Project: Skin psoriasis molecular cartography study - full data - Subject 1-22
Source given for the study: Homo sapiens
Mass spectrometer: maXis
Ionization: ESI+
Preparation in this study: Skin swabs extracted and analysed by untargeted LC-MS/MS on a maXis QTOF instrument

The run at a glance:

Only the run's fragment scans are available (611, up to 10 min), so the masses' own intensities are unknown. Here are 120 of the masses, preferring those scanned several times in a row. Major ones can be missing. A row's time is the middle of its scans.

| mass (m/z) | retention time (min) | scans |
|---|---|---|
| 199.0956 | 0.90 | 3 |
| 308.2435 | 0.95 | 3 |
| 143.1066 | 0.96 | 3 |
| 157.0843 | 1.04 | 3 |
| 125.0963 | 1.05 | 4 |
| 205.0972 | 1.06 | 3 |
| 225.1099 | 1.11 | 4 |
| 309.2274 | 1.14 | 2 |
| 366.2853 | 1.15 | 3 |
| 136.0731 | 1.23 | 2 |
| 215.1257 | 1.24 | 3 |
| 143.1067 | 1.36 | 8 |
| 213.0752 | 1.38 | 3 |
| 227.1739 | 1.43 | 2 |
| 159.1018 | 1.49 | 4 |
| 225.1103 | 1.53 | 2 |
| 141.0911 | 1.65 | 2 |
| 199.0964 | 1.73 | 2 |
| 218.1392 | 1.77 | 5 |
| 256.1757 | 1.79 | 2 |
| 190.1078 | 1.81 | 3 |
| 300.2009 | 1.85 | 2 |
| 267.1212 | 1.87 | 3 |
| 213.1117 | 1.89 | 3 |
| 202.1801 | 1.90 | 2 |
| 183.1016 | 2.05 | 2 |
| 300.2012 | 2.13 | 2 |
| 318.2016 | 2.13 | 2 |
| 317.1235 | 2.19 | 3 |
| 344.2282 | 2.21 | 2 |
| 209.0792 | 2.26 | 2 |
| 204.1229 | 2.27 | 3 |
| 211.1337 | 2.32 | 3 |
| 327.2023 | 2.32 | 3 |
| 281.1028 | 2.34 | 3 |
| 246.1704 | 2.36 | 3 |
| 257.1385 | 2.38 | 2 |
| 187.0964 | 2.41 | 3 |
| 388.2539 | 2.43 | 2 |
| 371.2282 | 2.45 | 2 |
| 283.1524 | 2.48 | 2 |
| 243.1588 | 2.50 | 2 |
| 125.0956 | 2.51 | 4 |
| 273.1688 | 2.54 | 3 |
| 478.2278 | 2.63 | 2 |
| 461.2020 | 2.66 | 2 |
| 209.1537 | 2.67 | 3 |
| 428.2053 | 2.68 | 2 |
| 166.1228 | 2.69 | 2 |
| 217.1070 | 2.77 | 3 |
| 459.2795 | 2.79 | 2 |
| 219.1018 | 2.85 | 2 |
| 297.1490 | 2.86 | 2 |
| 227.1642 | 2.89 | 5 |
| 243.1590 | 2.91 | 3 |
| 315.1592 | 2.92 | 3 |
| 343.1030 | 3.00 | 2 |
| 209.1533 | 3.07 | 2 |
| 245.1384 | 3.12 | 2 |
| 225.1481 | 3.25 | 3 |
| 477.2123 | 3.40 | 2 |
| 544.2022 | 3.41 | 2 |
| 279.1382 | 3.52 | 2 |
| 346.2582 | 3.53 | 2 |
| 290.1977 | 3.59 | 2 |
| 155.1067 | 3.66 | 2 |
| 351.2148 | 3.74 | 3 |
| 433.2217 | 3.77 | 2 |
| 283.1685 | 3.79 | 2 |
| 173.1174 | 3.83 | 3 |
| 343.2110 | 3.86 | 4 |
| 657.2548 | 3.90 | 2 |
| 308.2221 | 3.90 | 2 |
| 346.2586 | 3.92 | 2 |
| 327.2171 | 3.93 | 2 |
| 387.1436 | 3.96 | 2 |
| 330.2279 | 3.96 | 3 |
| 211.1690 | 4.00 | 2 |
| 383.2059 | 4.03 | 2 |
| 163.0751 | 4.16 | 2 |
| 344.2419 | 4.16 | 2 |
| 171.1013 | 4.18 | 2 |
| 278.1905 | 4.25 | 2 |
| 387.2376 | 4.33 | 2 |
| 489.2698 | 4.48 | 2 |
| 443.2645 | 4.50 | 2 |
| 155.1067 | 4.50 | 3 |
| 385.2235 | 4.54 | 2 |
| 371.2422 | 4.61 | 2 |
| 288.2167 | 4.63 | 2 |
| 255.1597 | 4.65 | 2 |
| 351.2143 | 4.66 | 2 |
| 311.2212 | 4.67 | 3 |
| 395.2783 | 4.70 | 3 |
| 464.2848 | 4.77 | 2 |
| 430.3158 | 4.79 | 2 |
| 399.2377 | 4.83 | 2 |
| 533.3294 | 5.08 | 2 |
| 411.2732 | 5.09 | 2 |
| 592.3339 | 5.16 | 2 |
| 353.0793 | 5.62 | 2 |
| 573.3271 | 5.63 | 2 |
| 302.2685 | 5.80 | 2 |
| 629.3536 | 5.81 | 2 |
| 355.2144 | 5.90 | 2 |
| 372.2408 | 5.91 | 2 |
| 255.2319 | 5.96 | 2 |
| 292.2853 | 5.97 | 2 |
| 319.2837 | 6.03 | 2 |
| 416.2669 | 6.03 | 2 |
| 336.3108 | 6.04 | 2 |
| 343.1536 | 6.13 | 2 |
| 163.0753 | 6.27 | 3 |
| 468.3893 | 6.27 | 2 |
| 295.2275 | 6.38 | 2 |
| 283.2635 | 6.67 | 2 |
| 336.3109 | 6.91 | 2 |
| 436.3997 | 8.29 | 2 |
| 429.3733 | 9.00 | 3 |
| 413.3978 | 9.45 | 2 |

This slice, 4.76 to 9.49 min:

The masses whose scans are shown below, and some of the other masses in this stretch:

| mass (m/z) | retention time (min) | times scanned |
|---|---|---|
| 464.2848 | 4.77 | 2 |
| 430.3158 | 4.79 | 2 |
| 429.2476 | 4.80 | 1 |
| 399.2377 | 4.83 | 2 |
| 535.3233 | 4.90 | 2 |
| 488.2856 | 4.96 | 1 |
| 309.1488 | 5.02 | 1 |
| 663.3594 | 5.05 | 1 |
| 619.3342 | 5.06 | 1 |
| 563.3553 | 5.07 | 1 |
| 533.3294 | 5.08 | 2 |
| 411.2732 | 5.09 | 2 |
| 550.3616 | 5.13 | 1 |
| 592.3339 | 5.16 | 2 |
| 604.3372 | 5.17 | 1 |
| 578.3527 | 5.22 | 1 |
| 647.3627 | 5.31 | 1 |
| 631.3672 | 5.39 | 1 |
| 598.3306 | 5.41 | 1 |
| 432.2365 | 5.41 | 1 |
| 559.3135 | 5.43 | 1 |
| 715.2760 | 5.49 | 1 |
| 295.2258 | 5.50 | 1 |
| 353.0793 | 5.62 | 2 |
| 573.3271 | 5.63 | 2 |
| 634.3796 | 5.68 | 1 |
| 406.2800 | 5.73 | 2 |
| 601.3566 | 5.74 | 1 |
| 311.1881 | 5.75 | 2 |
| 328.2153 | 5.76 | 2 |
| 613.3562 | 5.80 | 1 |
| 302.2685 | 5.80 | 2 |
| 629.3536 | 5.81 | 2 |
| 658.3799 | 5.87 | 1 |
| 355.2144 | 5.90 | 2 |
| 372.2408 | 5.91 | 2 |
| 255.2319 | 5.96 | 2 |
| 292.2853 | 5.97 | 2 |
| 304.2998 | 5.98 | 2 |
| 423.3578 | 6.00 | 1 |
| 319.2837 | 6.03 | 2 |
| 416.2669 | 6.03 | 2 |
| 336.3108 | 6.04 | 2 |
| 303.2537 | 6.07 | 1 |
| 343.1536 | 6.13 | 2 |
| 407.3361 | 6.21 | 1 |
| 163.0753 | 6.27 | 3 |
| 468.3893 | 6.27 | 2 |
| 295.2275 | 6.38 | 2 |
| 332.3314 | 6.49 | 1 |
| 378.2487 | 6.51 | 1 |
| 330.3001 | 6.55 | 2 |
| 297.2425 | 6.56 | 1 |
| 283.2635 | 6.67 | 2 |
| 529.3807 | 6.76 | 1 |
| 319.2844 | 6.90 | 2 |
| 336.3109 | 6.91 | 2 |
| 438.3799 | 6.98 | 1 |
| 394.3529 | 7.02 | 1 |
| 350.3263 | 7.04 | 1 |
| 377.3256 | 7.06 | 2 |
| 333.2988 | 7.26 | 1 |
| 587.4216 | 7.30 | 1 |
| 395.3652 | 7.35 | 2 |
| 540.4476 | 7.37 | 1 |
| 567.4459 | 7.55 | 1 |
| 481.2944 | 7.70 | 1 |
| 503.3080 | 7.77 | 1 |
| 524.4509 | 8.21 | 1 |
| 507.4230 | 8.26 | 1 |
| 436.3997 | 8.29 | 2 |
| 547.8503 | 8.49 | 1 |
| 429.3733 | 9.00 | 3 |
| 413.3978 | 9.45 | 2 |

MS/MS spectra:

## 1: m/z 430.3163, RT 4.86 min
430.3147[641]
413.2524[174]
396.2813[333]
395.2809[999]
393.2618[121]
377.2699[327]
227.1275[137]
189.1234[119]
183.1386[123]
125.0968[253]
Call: Tentative composition C23H44NO6+. This scan alone may not settle the call.
Annotated peaks: m/z 125.0968 C8H13O+; m/z 183.1386 C11H19O2+; m/z 227.1275 C12H19O4+; m/z 377.2699 C23H37O4+ (loss of 2 H2O + NH3); m/z 395.2809 C23H39O5+ (loss of H2O + NH3); m/z 430.3147 C23H44NO6+ precursor

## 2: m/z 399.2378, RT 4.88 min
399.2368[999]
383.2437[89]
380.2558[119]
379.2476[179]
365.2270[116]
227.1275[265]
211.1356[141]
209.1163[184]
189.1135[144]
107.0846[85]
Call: Likely formula C21H34O7 ([M+H]+, ion C21H35O7+).

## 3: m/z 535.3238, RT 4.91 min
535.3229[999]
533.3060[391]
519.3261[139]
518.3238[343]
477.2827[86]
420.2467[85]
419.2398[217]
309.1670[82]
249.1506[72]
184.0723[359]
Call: Formula: undetermined. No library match.

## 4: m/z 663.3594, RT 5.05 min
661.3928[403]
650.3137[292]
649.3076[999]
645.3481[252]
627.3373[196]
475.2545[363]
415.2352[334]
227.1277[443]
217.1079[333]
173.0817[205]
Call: Mass differences fit H2O to 645.3481, 2 H2O to 627.3373. Formula: undetermined. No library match.

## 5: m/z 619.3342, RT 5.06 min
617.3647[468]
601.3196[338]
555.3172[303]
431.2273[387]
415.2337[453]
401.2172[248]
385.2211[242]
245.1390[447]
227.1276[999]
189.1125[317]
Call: Mass differences fit H2O to 601.3196, CH2O2 + H2O to 555.3172. Formula: undetermined. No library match.

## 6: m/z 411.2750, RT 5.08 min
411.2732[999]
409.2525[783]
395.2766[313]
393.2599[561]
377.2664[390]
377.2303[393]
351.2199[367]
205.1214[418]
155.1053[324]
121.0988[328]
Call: Tentative composition C23H39O6+. This scan alone may not settle the call.

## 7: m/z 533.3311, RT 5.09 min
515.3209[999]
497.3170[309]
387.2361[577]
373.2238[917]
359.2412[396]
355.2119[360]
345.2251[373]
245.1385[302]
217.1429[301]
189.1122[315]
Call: Likely formula C27H48O10 ([M+H]+, ion C27H49O10+).
Annotated peaks: m/z 189.1122 C9H17O4+; m/z 217.1429 C11H21O4+; m/z 245.1385 C12H21O5+; m/z 345.2251 C18H33O6+ (loss of C9H16O4); m/z 355.2119 C19H31O6+ (loss of C8H18O4); m/z 359.2412 C19H35O6+ (loss of C8H14O4); m/z 373.2238 C19H33O7+ (loss of C8H16O3); m/z 387.2361 C20H35O7+ (loss of C7H14O3); m/z 515.3209 C27H47O9+ (loss of H2O)

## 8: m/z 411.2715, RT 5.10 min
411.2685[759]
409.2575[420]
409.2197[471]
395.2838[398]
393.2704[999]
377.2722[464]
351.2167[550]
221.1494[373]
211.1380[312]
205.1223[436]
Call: Formula: undetermined. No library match.

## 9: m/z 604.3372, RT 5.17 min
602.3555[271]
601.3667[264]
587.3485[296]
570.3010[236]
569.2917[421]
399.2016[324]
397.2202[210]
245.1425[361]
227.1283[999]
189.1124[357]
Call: Formula: undetermined. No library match.

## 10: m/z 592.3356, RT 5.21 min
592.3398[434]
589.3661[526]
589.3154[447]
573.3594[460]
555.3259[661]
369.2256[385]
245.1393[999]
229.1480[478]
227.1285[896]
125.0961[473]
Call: Tentative composition C28H50NO12+. This scan alone may not settle the call.

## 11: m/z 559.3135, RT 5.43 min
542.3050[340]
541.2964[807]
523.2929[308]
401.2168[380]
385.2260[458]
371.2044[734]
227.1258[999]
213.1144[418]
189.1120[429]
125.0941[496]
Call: Mass differences fit 2 H2O to 523.2929. Formula: undetermined. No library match.

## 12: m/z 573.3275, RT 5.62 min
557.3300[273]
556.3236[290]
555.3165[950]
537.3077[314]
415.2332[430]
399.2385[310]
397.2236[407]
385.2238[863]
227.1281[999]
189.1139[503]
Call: Mass differences fit H2O to 555.3165, 2 H2O to 537.3077. Ranked ion formulas (unconfirmed): C30H45N4O7+, score 0.16; C33H46N2NaO5+, score 0.08. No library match.

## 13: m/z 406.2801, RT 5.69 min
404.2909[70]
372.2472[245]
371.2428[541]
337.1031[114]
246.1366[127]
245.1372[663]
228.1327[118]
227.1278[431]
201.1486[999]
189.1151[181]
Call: Tentative composition C20H40NO7+. This ion alone may not settle the call.
Annotated peaks: m/z 189.1151 C12H15NO+•; m/z 201.1486 C11H21O3+; m/z 245.1372 C12H21O5+ (loss of C8H19NO2); m/z 371.2428 C20H35O6+ (loss of H2O + NH3)

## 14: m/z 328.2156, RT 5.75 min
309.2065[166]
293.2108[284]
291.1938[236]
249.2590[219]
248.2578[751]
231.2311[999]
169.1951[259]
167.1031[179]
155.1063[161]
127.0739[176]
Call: Tentative composition C14H34NO5S+. This ion alone may not settle the call.

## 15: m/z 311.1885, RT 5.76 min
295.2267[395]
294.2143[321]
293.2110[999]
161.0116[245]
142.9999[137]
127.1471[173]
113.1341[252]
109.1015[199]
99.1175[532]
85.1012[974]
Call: By mass alone: 127.1471 C9H19+, 109.1015 C8H13+, 99.1175 C7H15+, 85.1012 C6H13+. Formula: undetermined. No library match.

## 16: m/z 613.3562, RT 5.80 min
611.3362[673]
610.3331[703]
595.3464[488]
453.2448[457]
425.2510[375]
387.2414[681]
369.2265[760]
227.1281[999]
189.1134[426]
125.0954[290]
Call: Mass differences fit H2O to 595.3464. Ranked ion formulas (unconfirmed): C31H50N4NaO7+, score 0.12. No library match.

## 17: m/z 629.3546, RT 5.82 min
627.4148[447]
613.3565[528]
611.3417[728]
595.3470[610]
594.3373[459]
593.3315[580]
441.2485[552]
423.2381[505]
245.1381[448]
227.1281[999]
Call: Mass differences fit H2O to 611.3417, 2 H2O to 593.3315. Ranked ion formulas (unconfirmed): C33H49N4O8+, score 0.18. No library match.

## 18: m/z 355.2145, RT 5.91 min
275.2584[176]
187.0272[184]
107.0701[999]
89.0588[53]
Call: Likely 2-(2-dodecoxyethoxy)ethyl hydrogen sulfate, CCCCCCCCCCCCOCCOCCOS(=O)(=O)O or a close isomer (C16H34O6S, [M+H]+).
Annotated peaks: m/z 89.0588 C4H9O2+; m/z 107.0701 C4H11O3+; m/z 187.0272 C4H11O6S+ (loss of C12H24); m/z 275.2584 C16H35O3+ (loss of SO3)

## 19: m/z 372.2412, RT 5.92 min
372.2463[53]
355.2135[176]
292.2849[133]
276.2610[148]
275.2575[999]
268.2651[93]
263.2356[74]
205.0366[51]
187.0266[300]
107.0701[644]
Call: Elutes with scan 18, and the two masses fit one molecule, C16H34O6S, as [M+H]+ there and [M+NH4]+ here. Tentatively 2-(2-dodecoxyethoxy)ethyl hydrogen sulfate, CCCCCCCCCCCCOCCOCCOS(=O)(=O)O or a related isomer (C16H34O6S, [M+NH4]+).
Annotated peaks: m/z 107.0701 C4H11O3+; m/z 187.0266 C4H11O6S+ (loss of C12H27N); m/z 275.2575 C16H35O3+ (loss of H3NO3S); m/z 355.2135 C16H35O6S+ (loss of NH3)

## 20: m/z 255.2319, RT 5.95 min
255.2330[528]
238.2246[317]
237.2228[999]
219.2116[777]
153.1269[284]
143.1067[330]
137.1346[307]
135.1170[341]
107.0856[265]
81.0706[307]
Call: The ion is C16H31O2+.

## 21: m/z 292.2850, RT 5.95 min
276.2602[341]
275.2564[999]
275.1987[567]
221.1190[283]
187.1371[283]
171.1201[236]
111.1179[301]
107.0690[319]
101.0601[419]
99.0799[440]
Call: Tentative composition C16H38NO3+.

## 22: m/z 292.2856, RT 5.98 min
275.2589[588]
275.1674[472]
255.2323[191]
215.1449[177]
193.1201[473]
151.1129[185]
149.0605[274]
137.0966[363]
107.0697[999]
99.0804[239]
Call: Mass differences fit NH3 to 275.2589. By mass alone: 107.0697 C4H11O3+. Formula: undetermined. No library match.

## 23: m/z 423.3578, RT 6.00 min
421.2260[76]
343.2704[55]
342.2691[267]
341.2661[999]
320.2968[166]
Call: Tentative composition C25H47N2O3+. This scan alone may not settle the call. Some main peaks are unassigned, so the spectrum may be mixed.

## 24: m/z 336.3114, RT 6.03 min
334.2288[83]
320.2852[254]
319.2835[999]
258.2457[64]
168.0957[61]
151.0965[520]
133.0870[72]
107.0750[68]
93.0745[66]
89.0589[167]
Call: Mass differences fit NH3 to 319.2835. By mass alone: 89.0589 C4H9O2+. Formula: undetermined. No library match.

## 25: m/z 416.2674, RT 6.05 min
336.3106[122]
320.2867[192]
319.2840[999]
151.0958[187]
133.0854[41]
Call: Tentatively 2-[2-(2-dodecoxyethoxy)ethoxy]ethyl hydrogen sulfate, CCCCCCCCCCCCOCCOCCOCCOS(=O)(=O)O or a related isomer (C18H38O7S, [M+NH4]+).
Annotated peaks: m/z 133.0854 C6H13O3+; m/z 151.0958 C6H15O4+; m/z 319.2840 C18H39O4+ (loss of H3NO3S)

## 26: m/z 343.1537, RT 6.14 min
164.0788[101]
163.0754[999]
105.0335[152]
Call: Tentatively Di(propylene glycol) dibenzoate, CC(COCC(C)OC(=O)c1ccccc1)OC(=O)c1ccccc1 (C20H22O5, [M+H]+).
Annotated peaks: m/z 105.0335 C7H5O+; m/z 163.0754 C10H11O2+ (loss of C10H12O3)
Possible structures for C20H22O5 [M+H]+ (probability): Di(propylene glycol) dibenzoate, CC(COCC(C)OC(=O)c1ccccc1)OC(=O)c1ccccc1, p=61%; 2-(2-benzoyloxypropoxy)propyl benzoate, CC(COC(=O)c1ccccc1)OCC(C)OC(=O)c1ccccc1, p=11%; 3-(3-benzoyloxypropoxy)propyl benzoate, O=C(OCCCOCCCOC(=O)c1ccccc1)c1ccccc1, p=10%; 2-(1-benzoyloxypropan-2-yloxy)propyl benzoate, CC(COC(=O)c1ccccc1)OC(C)COC(=O)c1ccccc1, p=9%; other, p=9%

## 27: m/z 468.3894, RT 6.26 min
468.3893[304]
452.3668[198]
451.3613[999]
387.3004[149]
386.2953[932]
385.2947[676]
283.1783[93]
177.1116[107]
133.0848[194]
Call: Likely Hexaethylene glycol monododecyl ether, CCCCCCCCCCCCOCCOCCOCCOCCOCCOCCO or a close isomer (C24H50O7, [M+NH4]+).

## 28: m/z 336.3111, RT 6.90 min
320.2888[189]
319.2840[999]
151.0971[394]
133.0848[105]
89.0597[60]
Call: Likely Triethylene Glycol Monododecyl Ether, CCCCCCCCCCCCOCCOCCOCCO or a close isomer (C18H38O4, [M+NH4]+). Class: Organooxygen compounds.
Annotated peaks: m/z 151.0971 C6H15O4+ (loss of C12H27N); m/z 319.2840 C18H39O4+ (loss of NH3)

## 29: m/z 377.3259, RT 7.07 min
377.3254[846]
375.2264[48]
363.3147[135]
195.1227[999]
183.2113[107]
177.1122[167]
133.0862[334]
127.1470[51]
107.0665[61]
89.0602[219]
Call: Tentatively 2-[2-[2-(2-tridecoxyethoxy)ethoxy]ethoxy]ethanol, CCCCCCCCCCCCCOCCOCCOCCOCCO or a related isomer (C21H44O5, [M+H]+).
Annotated peaks: m/z 127.1470 C9H19+; m/z 183.2113 C13H27+ (loss of C8H18O5); m/z 195.1227 C8H19O5+ (loss of C13H26); m/z 377.3254 C21H45O5+ precursor

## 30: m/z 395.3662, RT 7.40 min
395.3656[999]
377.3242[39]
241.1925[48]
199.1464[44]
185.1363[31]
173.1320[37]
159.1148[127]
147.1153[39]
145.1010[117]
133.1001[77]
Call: Tentative composition C29H47+.

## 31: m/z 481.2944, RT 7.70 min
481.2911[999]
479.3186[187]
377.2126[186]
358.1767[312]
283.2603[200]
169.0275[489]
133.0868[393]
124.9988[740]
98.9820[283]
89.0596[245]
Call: By mass alone: 89.0596 C4H9O2+. Formula: undetermined. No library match.

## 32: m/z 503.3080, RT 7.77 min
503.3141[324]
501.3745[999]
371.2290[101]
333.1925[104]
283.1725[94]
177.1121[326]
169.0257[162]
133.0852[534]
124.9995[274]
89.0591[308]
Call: Tentative composition C22H47O12+.

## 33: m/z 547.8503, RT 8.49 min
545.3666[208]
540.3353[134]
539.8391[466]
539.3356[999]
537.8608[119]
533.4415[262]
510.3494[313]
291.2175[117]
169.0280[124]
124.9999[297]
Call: Formula: undetermined. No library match.

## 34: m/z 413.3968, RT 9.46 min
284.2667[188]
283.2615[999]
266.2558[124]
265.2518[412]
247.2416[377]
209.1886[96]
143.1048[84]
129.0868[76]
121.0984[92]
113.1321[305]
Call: By mass alone: 113.1321 C8H17+. Ranked ion formulas (unconfirmed): C26H53O3+, score 0.33. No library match.

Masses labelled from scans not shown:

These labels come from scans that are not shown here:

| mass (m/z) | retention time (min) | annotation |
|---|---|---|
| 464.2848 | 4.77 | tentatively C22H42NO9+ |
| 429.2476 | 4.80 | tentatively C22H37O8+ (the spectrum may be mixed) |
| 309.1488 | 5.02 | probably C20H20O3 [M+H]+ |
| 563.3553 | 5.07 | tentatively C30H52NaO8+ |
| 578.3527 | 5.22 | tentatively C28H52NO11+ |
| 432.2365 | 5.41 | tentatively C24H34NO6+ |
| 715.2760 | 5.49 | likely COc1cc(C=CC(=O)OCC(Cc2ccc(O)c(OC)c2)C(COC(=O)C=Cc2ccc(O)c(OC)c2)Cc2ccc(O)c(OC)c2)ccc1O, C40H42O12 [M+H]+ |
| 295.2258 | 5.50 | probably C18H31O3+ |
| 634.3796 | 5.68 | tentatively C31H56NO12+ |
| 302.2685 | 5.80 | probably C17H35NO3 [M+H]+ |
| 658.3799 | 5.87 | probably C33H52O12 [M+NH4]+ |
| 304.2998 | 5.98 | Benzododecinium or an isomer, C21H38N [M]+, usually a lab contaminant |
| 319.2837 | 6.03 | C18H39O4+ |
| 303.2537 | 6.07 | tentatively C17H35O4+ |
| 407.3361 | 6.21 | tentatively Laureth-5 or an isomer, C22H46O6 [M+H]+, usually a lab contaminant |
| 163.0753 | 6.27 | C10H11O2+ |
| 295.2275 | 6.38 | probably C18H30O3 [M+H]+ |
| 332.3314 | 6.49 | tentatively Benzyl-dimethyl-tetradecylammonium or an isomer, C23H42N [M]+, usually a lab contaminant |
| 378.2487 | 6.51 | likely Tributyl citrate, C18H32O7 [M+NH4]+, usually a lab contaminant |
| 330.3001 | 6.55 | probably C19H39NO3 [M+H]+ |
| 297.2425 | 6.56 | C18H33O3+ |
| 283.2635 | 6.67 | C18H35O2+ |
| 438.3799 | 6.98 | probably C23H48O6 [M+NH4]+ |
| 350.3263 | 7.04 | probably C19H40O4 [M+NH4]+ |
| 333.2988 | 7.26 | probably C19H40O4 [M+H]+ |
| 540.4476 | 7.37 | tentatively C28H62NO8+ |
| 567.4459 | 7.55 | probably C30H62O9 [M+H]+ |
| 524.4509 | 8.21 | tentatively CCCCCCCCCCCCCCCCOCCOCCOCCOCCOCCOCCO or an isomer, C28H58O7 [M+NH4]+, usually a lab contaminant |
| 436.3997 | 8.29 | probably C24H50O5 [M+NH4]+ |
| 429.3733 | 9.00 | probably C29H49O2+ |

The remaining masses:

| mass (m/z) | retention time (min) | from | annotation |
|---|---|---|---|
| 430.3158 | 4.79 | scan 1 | tentatively C23H44NO6+ |
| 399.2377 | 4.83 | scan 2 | probably C21H34O7 [M+H]+ |
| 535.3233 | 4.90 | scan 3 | unknown |
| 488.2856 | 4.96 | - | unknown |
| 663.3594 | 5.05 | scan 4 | unknown |
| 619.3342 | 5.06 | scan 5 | unknown |
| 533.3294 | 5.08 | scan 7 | probably C27H48O10 [M+H]+ |
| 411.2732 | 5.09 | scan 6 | tentatively C23H39O6+ |
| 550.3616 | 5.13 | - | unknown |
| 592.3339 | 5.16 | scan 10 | tentatively C28H50NO12+ |
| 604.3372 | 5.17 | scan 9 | unknown |
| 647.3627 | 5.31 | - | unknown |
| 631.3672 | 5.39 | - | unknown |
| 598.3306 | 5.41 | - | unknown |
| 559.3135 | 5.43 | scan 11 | unknown |
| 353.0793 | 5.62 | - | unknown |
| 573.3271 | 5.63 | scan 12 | unknown |
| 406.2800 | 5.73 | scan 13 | tentatively C20H40NO7+ |
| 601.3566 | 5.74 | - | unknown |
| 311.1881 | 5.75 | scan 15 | unknown |
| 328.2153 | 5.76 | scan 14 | tentatively C14H34NO5S+ |
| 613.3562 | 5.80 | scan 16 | unknown |
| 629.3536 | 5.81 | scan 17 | unknown |
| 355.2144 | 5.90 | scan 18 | likely 2-(2-dodecoxyethoxy)ethyl hydrogen sulfate or an isomer, C16H34O6S [M+H]+, usually a lab contaminant |
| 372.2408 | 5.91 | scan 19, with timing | probably [M+NH4]+ of the molecule that gives 355.2144 (likely 2-(2-dodecoxyethoxy)ethyl hydrogen sulfate or an isomer), usually a lab contaminant |
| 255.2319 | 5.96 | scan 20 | probably C16H31O2+ |
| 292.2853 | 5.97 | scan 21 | tentatively C16H38NO3+ |
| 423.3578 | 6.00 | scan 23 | tentatively C25H47N2O3+ (the spectrum may be mixed) |
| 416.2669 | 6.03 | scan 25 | tentatively 2-[2-(2-dodecoxyethoxy)ethoxy]ethyl hydrogen sulfate or an isomer, C18H38O7S [M+NH4]+, usually a lab contaminant |
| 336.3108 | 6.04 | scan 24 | unknown |
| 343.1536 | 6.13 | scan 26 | tentatively Di(propylene glycol) dibenzoate, C20H22O5 [M+H]+, usually a lab contaminant |
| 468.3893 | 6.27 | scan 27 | likely Hexaethylene glycol monododecyl ether or an isomer, C24H50O7 [M+NH4]+, usually a lab contaminant |
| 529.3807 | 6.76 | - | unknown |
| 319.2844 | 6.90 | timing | probably [M+H]+ of the molecule that gives 336.3109 (likely Triethylene Glycol Monododecyl Ether or an isomer), usually a lab contaminant |
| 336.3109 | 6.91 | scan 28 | likely Triethylene Glycol Monododecyl Ether or an isomer, C18H38O4 [M+NH4]+, usually a lab contaminant |
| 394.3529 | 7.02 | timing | probably [M+NH4]+ of the molecule that gives 377.3256 (C21H44O5), usually a lab contaminant |
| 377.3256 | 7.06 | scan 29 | tentatively 2-[2-[2-(2-tridecoxyethoxy)ethoxy]ethoxy]ethanol or an isomer, C21H44O5 [M+H]+, usually a lab contaminant |
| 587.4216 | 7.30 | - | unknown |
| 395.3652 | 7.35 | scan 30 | tentatively C29H47+ |
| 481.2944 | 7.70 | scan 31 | unknown |
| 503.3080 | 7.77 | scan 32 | tentatively C22H47O12+ |
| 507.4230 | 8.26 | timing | probably [M+H]+ of the molecule that gives 524.4509 (tentatively CCCCCCCCCCCCCCCCOCCOCCOCCOCCOCCOCCO or an isomer), usually a lab contaminant |
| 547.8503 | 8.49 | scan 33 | unknown |
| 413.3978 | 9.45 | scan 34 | unknown |

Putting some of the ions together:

- At 5.90 min, 2 masses probably come from one molecule, likely 2-(2-dodecoxyethoxy)ethyl hydrogen sulfate or an isomer (C16H34O6S), usually a lab contaminant: 355.2144 [M+H]+ and 372.2408 [M+NH4]+.
- At 6.91 min, 2 masses probably come from one molecule, likely Triethylene Glycol Monododecyl Ether or an isomer (C18H38O4), usually a lab contaminant: 336.3109 [M+NH4]+ and 319.2844 [M+H]+.
- At 7.06 min, 2 masses probably come from one molecule, tentatively 2-[2-[2-(2-tridecoxyethoxy)ethoxy]ethoxy]ethanol or an isomer (C21H44O5), usually a lab contaminant: 377.3256 [M+H]+ and 394.3529 [M+NH4]+.
- At 8.21 min, 2 masses probably come from one molecule, tentatively CCCCCCCCCCCCCCCCOCCOCCOCCOCCOCCOCCO or an isomer (C28H58O7), usually a lab contaminant: 524.4509 [M+NH4]+ and 507.4230 [M+H]+.